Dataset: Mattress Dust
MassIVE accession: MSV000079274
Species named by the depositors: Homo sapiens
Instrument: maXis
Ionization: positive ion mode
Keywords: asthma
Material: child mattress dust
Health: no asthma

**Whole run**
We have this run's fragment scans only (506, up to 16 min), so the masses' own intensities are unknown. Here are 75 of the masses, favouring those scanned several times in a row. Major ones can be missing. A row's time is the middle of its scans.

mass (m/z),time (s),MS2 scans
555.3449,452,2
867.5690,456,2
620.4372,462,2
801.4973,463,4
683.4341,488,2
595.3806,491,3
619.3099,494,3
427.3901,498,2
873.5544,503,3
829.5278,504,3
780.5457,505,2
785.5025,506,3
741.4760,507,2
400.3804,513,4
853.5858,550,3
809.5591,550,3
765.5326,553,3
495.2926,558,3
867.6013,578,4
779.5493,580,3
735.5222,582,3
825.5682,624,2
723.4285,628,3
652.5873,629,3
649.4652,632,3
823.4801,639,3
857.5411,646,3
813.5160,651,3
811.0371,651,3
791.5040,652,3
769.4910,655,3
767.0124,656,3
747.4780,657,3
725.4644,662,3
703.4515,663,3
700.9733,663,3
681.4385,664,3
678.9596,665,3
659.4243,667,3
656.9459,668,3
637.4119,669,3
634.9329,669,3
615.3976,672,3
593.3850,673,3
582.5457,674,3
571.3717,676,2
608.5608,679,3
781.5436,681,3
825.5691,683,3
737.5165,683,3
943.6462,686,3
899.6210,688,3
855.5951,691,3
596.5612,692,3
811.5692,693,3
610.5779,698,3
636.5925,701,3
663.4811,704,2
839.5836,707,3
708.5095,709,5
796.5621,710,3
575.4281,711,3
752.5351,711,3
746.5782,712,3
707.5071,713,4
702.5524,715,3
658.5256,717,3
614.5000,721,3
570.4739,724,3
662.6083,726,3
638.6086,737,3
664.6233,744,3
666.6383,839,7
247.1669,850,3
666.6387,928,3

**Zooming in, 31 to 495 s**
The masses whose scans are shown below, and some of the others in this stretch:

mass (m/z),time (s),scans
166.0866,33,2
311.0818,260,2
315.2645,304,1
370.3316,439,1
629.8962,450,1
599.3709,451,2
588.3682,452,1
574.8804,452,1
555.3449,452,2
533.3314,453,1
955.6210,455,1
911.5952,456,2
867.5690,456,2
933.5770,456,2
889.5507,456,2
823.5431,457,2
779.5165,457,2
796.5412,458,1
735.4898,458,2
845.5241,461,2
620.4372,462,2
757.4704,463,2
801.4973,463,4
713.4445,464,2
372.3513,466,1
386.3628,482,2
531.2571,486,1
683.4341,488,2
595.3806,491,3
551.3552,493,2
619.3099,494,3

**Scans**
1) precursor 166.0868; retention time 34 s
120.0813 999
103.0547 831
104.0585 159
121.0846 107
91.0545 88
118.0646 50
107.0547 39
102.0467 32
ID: Phenylalanine, NC(Cc1ccccc1)C(=O)O; C9H11NO2, [M+H]+. No standard was run. Confidence 0.92. Likely class: Carboxylic acids and derivatives.
Chance of each structure for C9H11NO2 [M+H]+:
  92% Phenylalanine, NC(Cc1ccccc1)C(=O)O
  8% not listed
Fragment ions:
  120.0813 = C8H10N+ phenylalanine immonium
  118.0646 = C8H8N+ loss of CH4O2
  103.0547 = C8H7+ loss of CH5NO2
  91.0545 = C7H7+ benzyl/tropylium

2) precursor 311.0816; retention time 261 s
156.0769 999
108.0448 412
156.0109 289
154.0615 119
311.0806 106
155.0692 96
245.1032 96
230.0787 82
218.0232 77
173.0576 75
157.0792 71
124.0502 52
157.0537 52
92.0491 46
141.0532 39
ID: [M+H]+ of C12H14N4O4S, probably Sulfadimethoxine, COc1cc(NS(=O)(=O)c2ccc(N)cc2)nc(OC)n1. Confidence 0.78.
Chance of each structure for C12H14N4O4S [M+H]+:
  78% Sulfadimethoxine, COc1cc(NS(=O)(=O)c2ccc(N)cc2)nc(OC)n1
  9% sulphamoprine, COc1cc(OC)nc(NS(=O)(=O)c2ccc(N)cc2)n1
  5% Sulfadoxine, COc1ncnc(NS(=O)(=O)c2ccc(N)cc2)c1OC
  8% not listed
Fragment ions:
  311.0806 = precursor
  245.1032 = C12H13N4O2+ loss of H2O2S
  218.0232 = C6H8N3O4S+ from *S(=O)(=O)Nc1cc(OC)nc(OC)n1
  157.0537 = C5H9N4S+
  156.0769 = C6H10N3O2+ from *Nc1cc(OC)nc(OC)n1
  156.0109 = C6H6NO2S+ from *S(=O)(=O)c1ccc(N)cc1
  155.0692 = C8H11O3+
  154.0615 = C6H8N3O2+ from *Nc1cc(OC)nc(OC)n1
  124.0502 = C5H6N3O+
  108.0448 = C6H6NO+
  92.0491 = C6H6N+ from *c1ccc(N)cc1

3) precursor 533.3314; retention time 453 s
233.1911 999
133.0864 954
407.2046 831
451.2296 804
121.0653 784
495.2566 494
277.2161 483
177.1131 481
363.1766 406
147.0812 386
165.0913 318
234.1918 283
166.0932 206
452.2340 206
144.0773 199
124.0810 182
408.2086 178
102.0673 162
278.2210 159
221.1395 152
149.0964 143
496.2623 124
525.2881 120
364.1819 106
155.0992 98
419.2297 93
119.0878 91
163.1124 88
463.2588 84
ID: Best ion formula, uncertain: C27H49O10+. This spectrum alone may not be enough to confirm it. Confidence 0.55.
Fragment ions:
  463.2588 = C22H39O10+ loss of C5H10
  419.2297 = C20H35O9+
  277.2161 = C18H29O2+
  233.1911 = C16H25O+
  221.1395 = C10H21O5+
  165.0913 = C10H13O2+
  163.1124 = C11H15O+
  149.0964 = C10H13O+
  147.0812 = C10H11O+
  121.0653 = C8H9O+

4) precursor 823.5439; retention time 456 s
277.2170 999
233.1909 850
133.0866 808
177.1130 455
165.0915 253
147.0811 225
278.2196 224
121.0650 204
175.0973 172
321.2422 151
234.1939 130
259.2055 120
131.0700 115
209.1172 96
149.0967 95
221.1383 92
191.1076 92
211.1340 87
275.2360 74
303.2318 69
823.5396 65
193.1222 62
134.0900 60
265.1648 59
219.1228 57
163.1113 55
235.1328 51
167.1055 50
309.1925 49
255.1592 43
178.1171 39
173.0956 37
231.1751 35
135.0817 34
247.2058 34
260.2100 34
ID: Tentatively Triton X-100.14, CC(C)(C)CC(C)(C)c1ccc(OCCOCCOCCOCCOCCOCCOCCOCCOCCOCCOCCOCCOCCOCCO)cc1 or a related isomer (C42H78O15, [M+H]+). Confidence 0.50.
Chance of each structure for C42H78O15 [M+H]+:
  18% Triton X-100.14, CC(C)(C)CC(C)(C)c1ccc(OCCOCCOCCOCCOCCOCCOCCOCCOCCOCCOCCOCCOCCOCCO)cc1
  8% CCCCCCCCc1ccc(OCCOCCOCCOCCOCCOCCOCCOCCOCCOCCOCCOCCOCCOCCO)cc1
  74% not listed
Fragment ions:
  823.5396 = precursor
  321.2422 = C20H33O3+
  309.1925 = C14H29O7+
  303.2318 = C20H31O2+
  277.2170 = C18H29O2+
  275.2360 = C19H31O+
  265.1648 = C12H25O6+
  259.2055 = C18H27O+
  255.1592 = C14H23O4+
  235.1328 = C14H19O3+
  233.1909 = C16H25O+
  221.1383 = C10H21O5+
  219.1228 = C10H19O5+
  211.1340 = C12H19O3+
  209.1172 = C12H17O3+
  193.1222 = C12H17O2+
  191.1076 = C12H15O2+
  175.0973 = C8H15O4+
  167.1055 = C10H15O2+
  165.0915 = C10H13O2+
  163.1113 = C11H15O+
  149.0967 = C10H13O+
  147.0811 = C10H11O+
  131.0700 = C6H11O3+
  121.0650 = C8H9O+

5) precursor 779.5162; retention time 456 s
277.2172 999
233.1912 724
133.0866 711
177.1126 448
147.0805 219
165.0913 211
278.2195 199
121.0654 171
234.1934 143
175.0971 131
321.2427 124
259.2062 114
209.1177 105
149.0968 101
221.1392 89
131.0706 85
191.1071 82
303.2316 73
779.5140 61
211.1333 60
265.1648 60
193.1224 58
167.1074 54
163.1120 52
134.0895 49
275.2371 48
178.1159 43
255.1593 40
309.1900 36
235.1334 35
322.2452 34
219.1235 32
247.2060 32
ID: Best ion formula, uncertain: C40H75O14+. Confidence 0.74.
Fragment ions:
  779.5140 = precursor
  321.2427 = C20H33O3+
  303.2316 = C20H31O2+
  277.2172 = C18H29O2+
  275.2371 = C19H31O+
  265.1648 = C12H25O6+
  259.2062 = C18H27O+
  255.1593 = C14H23O4+
  233.1912 = C16H25O+
  221.1392 = C10H21O5+
  211.1333 = C12H19O3+
  209.1177 = C12H17O3+
  193.1224 = C12H17O2+
  191.1071 = C12H15O2+
  175.0971 = C8H15O4+
  167.1074 = C10H15O2+
  165.0913 = C10H13O2+
  163.1120 = C11H15O+
  149.0968 = C10H13O+
  147.0805 = C10H11O+
  131.0706 = C6H11O3+
  121.0654 = C8H9O+

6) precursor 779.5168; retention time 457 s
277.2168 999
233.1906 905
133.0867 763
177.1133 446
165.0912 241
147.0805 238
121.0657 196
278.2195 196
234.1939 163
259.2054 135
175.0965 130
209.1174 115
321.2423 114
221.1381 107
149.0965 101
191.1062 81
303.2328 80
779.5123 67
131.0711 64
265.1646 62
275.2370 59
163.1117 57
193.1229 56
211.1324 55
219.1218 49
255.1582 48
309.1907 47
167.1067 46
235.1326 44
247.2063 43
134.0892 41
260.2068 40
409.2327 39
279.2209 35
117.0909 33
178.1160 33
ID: Best ion formula, uncertain: C40H75O14+. Confidence 0.74.
Fragment ions:
  779.5123 = precursor
  321.2423 = C20H33O3+
  309.1907 = C14H29O7+
  303.2328 = C20H31O2+
  277.2168 = C18H29O2+
  275.2370 = C19H31O+
  265.1646 = C12H25O6+
  259.2054 = C18H27O+
  255.1582 = C14H23O4+
  247.2063 = C17H27O+
  235.1326 = C14H19O3+
  233.1906 = C16H25O+
  221.1381 = C10H21O5+
  219.1218 = C10H19O5+
  211.1324 = C12H19O3+
  209.1174 = C12H17O3+
  193.1229 = C12H17O2+
  191.1062 = C12H15O2+
  175.0965 = C8H15O4+
  167.1067 = C10H15O2+
  165.0912 = C10H13O2+
  163.1117 = C11H15O+
  149.0965 = C10H13O+
  147.0805 = C10H11O+
  131.0711 = C6H11O3+
  121.0657 = C8H9O+

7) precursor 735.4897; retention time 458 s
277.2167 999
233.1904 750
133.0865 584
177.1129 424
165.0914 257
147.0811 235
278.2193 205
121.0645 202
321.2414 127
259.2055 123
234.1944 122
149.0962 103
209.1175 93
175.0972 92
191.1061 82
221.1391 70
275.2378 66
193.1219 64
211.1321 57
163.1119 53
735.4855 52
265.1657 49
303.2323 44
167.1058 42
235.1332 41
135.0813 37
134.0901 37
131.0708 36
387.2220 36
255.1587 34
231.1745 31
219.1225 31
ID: Tentatively CCCCCCCCc1ccc(OCCOCCOCCOCCOCCOCCOCCOCCOCCOCCOCCOCCO)cc1 or a related isomer (C38H70O13, [M+H]+). Confidence 0.51.
Fragment ions:
  735.4855 = precursor
  321.2414 = C20H33O3+
  303.2323 = C20H31O2+
  277.2167 = C18H29O2+
  275.2378 = C19H31O+
  265.1657 = C12H25O6+
  259.2055 = C18H27O+
  235.1332 = C14H19O3+
  233.1904 = C16H25O+
  221.1391 = C10H21O5+
  211.1321 = C12H19O3+
  209.1175 = C12H17O3+
  193.1219 = C12H17O2+
  191.1061 = C12H15O2+
  175.0972 = C8H15O4+
  167.1058 = C10H15O2+
  165.0914 = C10H13O2+
  163.1119 = C11H15O+
  149.0962 = C10H13O+
  147.0811 = C10H11O+
  121.0645 = C8H9O+

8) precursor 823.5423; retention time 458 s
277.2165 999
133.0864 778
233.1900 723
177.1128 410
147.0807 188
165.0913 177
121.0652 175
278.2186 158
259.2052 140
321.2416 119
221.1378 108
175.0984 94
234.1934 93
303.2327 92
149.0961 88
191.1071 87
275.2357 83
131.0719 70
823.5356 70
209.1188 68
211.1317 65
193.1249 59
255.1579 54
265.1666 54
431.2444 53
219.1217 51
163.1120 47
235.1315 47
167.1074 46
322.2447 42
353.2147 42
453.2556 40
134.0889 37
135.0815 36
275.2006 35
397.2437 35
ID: Tentatively Triton X-100.14, CC(C)(C)CC(C)(C)c1ccc(OCCOCCOCCOCCOCCOCCOCCOCCOCCOCCOCCOCCOCCOCCO)cc1 or a related isomer (C42H78O15, [M+H]+). Confidence 0.50.
Chance of each structure for C42H78O15 [M+H]+:
  18% Triton X-100.14, CC(C)(C)CC(C)(C)c1ccc(OCCOCCOCCOCCOCCOCCOCCOCCOCCOCCOCCOCCOCCOCCO)cc1
  8% CCCCCCCCc1ccc(OCCOCCOCCOCCOCCOCCOCCOCCOCCOCCOCCOCCOCCOCCO)cc1
  74% not listed
Fragment ions:
  823.5356 = precursor
  321.2416 = C20H33O3+
  303.2327 = C20H31O2+
  277.2165 = C18H29O2+
  275.2357 = C19H31O+
  265.1666 = C12H25O6+
  259.2052 = C18H27O+
  255.1579 = C14H23O4+
  235.1315 = C14H19O3+
  233.1900 = C16H25O+
  221.1378 = C10H21O5+
  219.1217 = C10H19O5+
  211.1317 = C12H19O3+
  209.1188 = C12H17O3+
  191.1071 = C12H15O2+
  175.0984 = C8H15O4+
  167.1074 = C10H15O2+
  165.0913 = C10H13O2+
  163.1120 = C11H15O+
  149.0961 = C10H13O+
  147.0807 = C10H11O+
  131.0719 = C6H11O3+
  121.0652 = C8H9O+

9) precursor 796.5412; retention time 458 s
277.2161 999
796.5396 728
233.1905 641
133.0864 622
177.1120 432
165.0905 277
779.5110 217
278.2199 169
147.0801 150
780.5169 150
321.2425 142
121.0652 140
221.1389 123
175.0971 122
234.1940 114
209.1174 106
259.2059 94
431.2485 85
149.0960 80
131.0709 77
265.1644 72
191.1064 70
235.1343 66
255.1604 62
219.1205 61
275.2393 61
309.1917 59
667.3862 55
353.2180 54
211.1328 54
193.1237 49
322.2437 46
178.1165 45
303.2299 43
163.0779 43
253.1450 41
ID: Ion C40H78NO14+, likely [M+NH4]+ of C40H74O14; structure open. Confidence 0.89.
Chance of each structure for C40H74O14 [M+NH4]+:
  46% Triton X-100.13, CC(C)(C)CC(C)(C)c1ccc(OCCOCCOCCOCCOCCOCCOCCOCCOCCOCCOCCOCCOCCO)cc1
  13% CCCCCCCCc1ccc(OCCOCCOCCOCCOCCOCCOCCOCCOCCOCCOCCOCCOCCO)cc1
  41% not listed
Fragment ions:
  796.5396 = precursor
  780.5169 = C39H74NO14+ loss of CH4
  779.5110 = C40H75O14+ loss of NH3
  667.3862 = C32H59O14+
  431.2485 = C18H39O11+
  353.2180 = C16H33O8+
  321.2425 = C20H33O3+
  309.1917 = C14H29O7+
  303.2299 = C20H31O2+
  277.2161 = C18H29O2+
  275.2393 = C19H31O+
  265.1644 = C12H25O6+
  259.2059 = C18H27O+
  255.1604 = C14H23O4+
  253.1450 = C14H21O4+
  235.1343 = C14H19O3+
  233.1905 = C16H25O+
  221.1389 = C10H21O5+
  219.1205 = C10H19O5+
  211.1328 = C12H19O3+
  209.1174 = C12H17O3+
  193.1237 = C12H17O2+
  191.1064 = C12H15O2+
  175.0971 = C8H15O4+
  165.0905 = C10H13O2+
  149.0960 = C10H13O+
  147.0801 = C10H11O+
  131.0709 = C6H11O3+
  121.0652 = C8H9O+

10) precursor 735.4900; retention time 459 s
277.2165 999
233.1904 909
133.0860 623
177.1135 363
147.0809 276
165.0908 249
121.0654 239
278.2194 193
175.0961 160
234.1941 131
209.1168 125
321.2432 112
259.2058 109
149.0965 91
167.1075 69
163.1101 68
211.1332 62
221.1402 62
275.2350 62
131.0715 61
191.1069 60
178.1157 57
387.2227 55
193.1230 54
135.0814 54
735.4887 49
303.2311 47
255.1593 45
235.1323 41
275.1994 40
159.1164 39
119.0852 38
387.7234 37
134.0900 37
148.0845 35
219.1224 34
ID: Tentatively CCCCCCCCc1ccc(OCCOCCOCCOCCOCCOCCOCCOCCOCCOCCOCCOCCO)cc1 or a related isomer (C38H70O13, [M+H]+). Confidence 0.51.
Fragment ions:
  735.4887 = precursor
  387.2227 = C16H35O10+
  321.2432 = C20H33O3+
  303.2311 = C20H31O2+
  277.2165 = C18H29O2+
  275.2350 = C19H31O+
  259.2058 = C18H27O+
  255.1593 = C14H23O4+
  235.1323 = C14H19O3+
  233.1904 = C16H25O+
  221.1402 = C10H21O5+
  211.1332 = C12H19O3+
  209.1168 = C12H17O3+
  193.1230 = C12H17O2+
  191.1069 = C12H15O2+
  175.0961 = C8H15O4+
  167.1075 = C10H15O2+
  165.0908 = C10H13O2+
  163.1101 = C11H15O+
  149.0965 = C10H13O+
  147.0809 = C10H11O+
  135.0814 = C9H11O+
  131.0715 = C6H11O3+
  121.0654 = C8H9O+

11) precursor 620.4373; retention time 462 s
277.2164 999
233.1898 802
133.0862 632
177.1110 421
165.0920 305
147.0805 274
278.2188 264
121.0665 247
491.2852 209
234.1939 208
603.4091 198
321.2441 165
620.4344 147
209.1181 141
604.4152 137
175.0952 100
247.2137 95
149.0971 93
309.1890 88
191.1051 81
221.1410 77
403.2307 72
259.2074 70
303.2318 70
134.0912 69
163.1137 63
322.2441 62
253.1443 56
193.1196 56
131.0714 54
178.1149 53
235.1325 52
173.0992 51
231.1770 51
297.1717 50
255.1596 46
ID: Tentatively CCCCCCCCc1ccc(OCCOCCOCCOCCOCCOCCOCCOCCOCCO)cc1 or a related isomer (C32H58O10, [M+NH4]+). Confidence 0.52. Likely class: Benzene and substituted derivatives. A better scan would help confirm this.
Fragment ions:
  620.4344 = precursor
  603.4091 = C32H59O10+ loss of NH3
  491.2852 = C24H43O10+
  403.2307 = C20H35O8+
  321.2441 = C20H33O3+
  309.1890 = C14H29O7+
  303.2318 = C20H31O2+
  277.2164 = C18H29O2+
  259.2074 = C18H27O+
  255.1596 = C14H23O4+
  253.1443 = C14H21O4+
  235.1325 = C14H19O3+
  233.1898 = C16H25O+
  209.1181 = C12H17O3+
  191.1051 = C12H15O2+
  175.0952 = C8H15O4+
  165.0920 = C10H13O2+
  149.0971 = C10H13O+
  147.0805 = C10H11O+
  131.0714 = C6H11O3+
  121.0665 = C8H9O+

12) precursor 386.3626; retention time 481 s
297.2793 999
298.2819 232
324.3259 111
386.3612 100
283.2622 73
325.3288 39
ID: The ion is C23H48NO3+. Confidence 0.91. Likely class: Fatty Acyls.
Fragment ions:
  386.3612 = precursor
  324.3259 = C21H42NO+ loss of C2H6O2
  297.2793 = C19H37O2+ loss of C4H11NO
  283.2622 = C18H35O2+

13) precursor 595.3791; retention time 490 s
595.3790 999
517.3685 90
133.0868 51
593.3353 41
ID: The ion is C31H56NaO9+. Another ion of the same compound would help confirm this.

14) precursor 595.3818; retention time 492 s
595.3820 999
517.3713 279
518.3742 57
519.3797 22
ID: The ion is C31H56NaO9+. Another ion of the same compound would help confirm this.

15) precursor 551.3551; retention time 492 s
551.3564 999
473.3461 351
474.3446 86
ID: Best ion formula, uncertain: C29H52NaO8+. Confidence 0.62.

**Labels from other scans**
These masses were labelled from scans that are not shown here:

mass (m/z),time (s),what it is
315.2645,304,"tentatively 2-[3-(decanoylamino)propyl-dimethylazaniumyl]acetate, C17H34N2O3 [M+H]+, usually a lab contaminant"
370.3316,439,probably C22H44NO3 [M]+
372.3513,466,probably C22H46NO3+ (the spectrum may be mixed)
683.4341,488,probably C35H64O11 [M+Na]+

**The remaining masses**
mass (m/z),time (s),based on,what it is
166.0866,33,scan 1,"Phenylalanine, C9H11NO2 [M+H]+"
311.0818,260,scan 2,"likely Sulfadimethoxine, C12H14N4O4S [M+H]+, often an added standard"
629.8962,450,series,"probably an ethoxylated polymer, one of a series 44.026 Da apart in neutral mass"
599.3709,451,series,"probably an ethoxylated polymer, one of a series 44.026 Da apart in neutral mass"
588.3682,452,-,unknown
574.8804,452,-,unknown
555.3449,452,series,"probably an ethoxylated polymer, one of a series 44.026 Da apart in neutral mass"
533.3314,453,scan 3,"tentatively C27H49O10+, in a PEG-type series, so probably a contaminant"
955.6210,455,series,"probably an ethoxylated polymer, one of a series 44.026 Da apart in neutral mass"
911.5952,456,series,"probably an ethoxylated polymer, one of a series 44.026 Da apart in neutral mass"
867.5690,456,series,"probably an ethoxylated polymer, one of a series 44.026 Da apart in neutral mass"
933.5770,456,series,"probably an ethoxylated polymer, one of a series 44.026 Da apart in neutral mass"
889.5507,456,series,"probably an ethoxylated polymer, one of a series 44.026 Da apart in neutral mass"
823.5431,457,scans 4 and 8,"tentatively Triton X-100.14 or an isomer, C42H78O15 [M+H]+, usually a lab contaminant"
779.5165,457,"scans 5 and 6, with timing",probably [M+H]+ of the molecule that gives 796.5412 (C40H74O14)
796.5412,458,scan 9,probably C40H74O14 [M+NH4]+
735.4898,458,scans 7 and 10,"tentatively CCCCCCCCc1ccc(OCCOCCOCCOCCOCCOCCOCCOCCOCCOCCOCCOCCO)cc1 or an isomer, C38H70O13 [M+H]+, usually a lab contaminant"
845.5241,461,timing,"probably [M+Na]+ of the molecule that gives 823.5431 (tentatively Triton X-100.14 or an isomer), usually a lab contaminant"
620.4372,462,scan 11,"tentatively CCCCCCCCc1ccc(OCCOCCOCCOCCOCCOCCOCCOCCOCCO)cc1 or an isomer, C32H58O10 [M+NH4]+, usually a lab contaminant"
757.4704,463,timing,"probably [M+Na]+ of the molecule that gives 735.4898 (C38H70O13), usually a lab contaminant"
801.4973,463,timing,probably [M+Na]+ of the molecule that gives 796.5412 (C40H74O14)
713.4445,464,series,"probably an ethoxylated polymer, one of a series 44.026 Da apart in neutral mass"
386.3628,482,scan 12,C23H48NO3+
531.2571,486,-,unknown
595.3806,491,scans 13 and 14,probably C31H56NaO9+
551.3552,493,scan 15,tentatively C29H52NaO8+
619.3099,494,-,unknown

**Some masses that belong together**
- At 457 s, 2 masses probably come from one molecule, tentatively Triton X-100.14 or an isomer (C42H78O15), usually a lab contaminant: 823.5431 [M+H]+ and 845.5241 [M+Na]+.
- At 458 s, 3 masses probably come from one molecule, C40H74O14: 796.5412 [M+NH4]+, 779.5165 [M+H]+ and 801.4973 [M+Na]+.
- At 458 s, 2 masses probably come from one molecule, tentatively CCCCCCCCc1ccc(OCCOCCOCCOCCOCCOCCOCCOCCOCCOCCOCCOCCO)cc1 or an isomer (C38H70O13), usually a lab contaminant: 735.4898 [M+H]+ and 757.4704 [M+Na]+.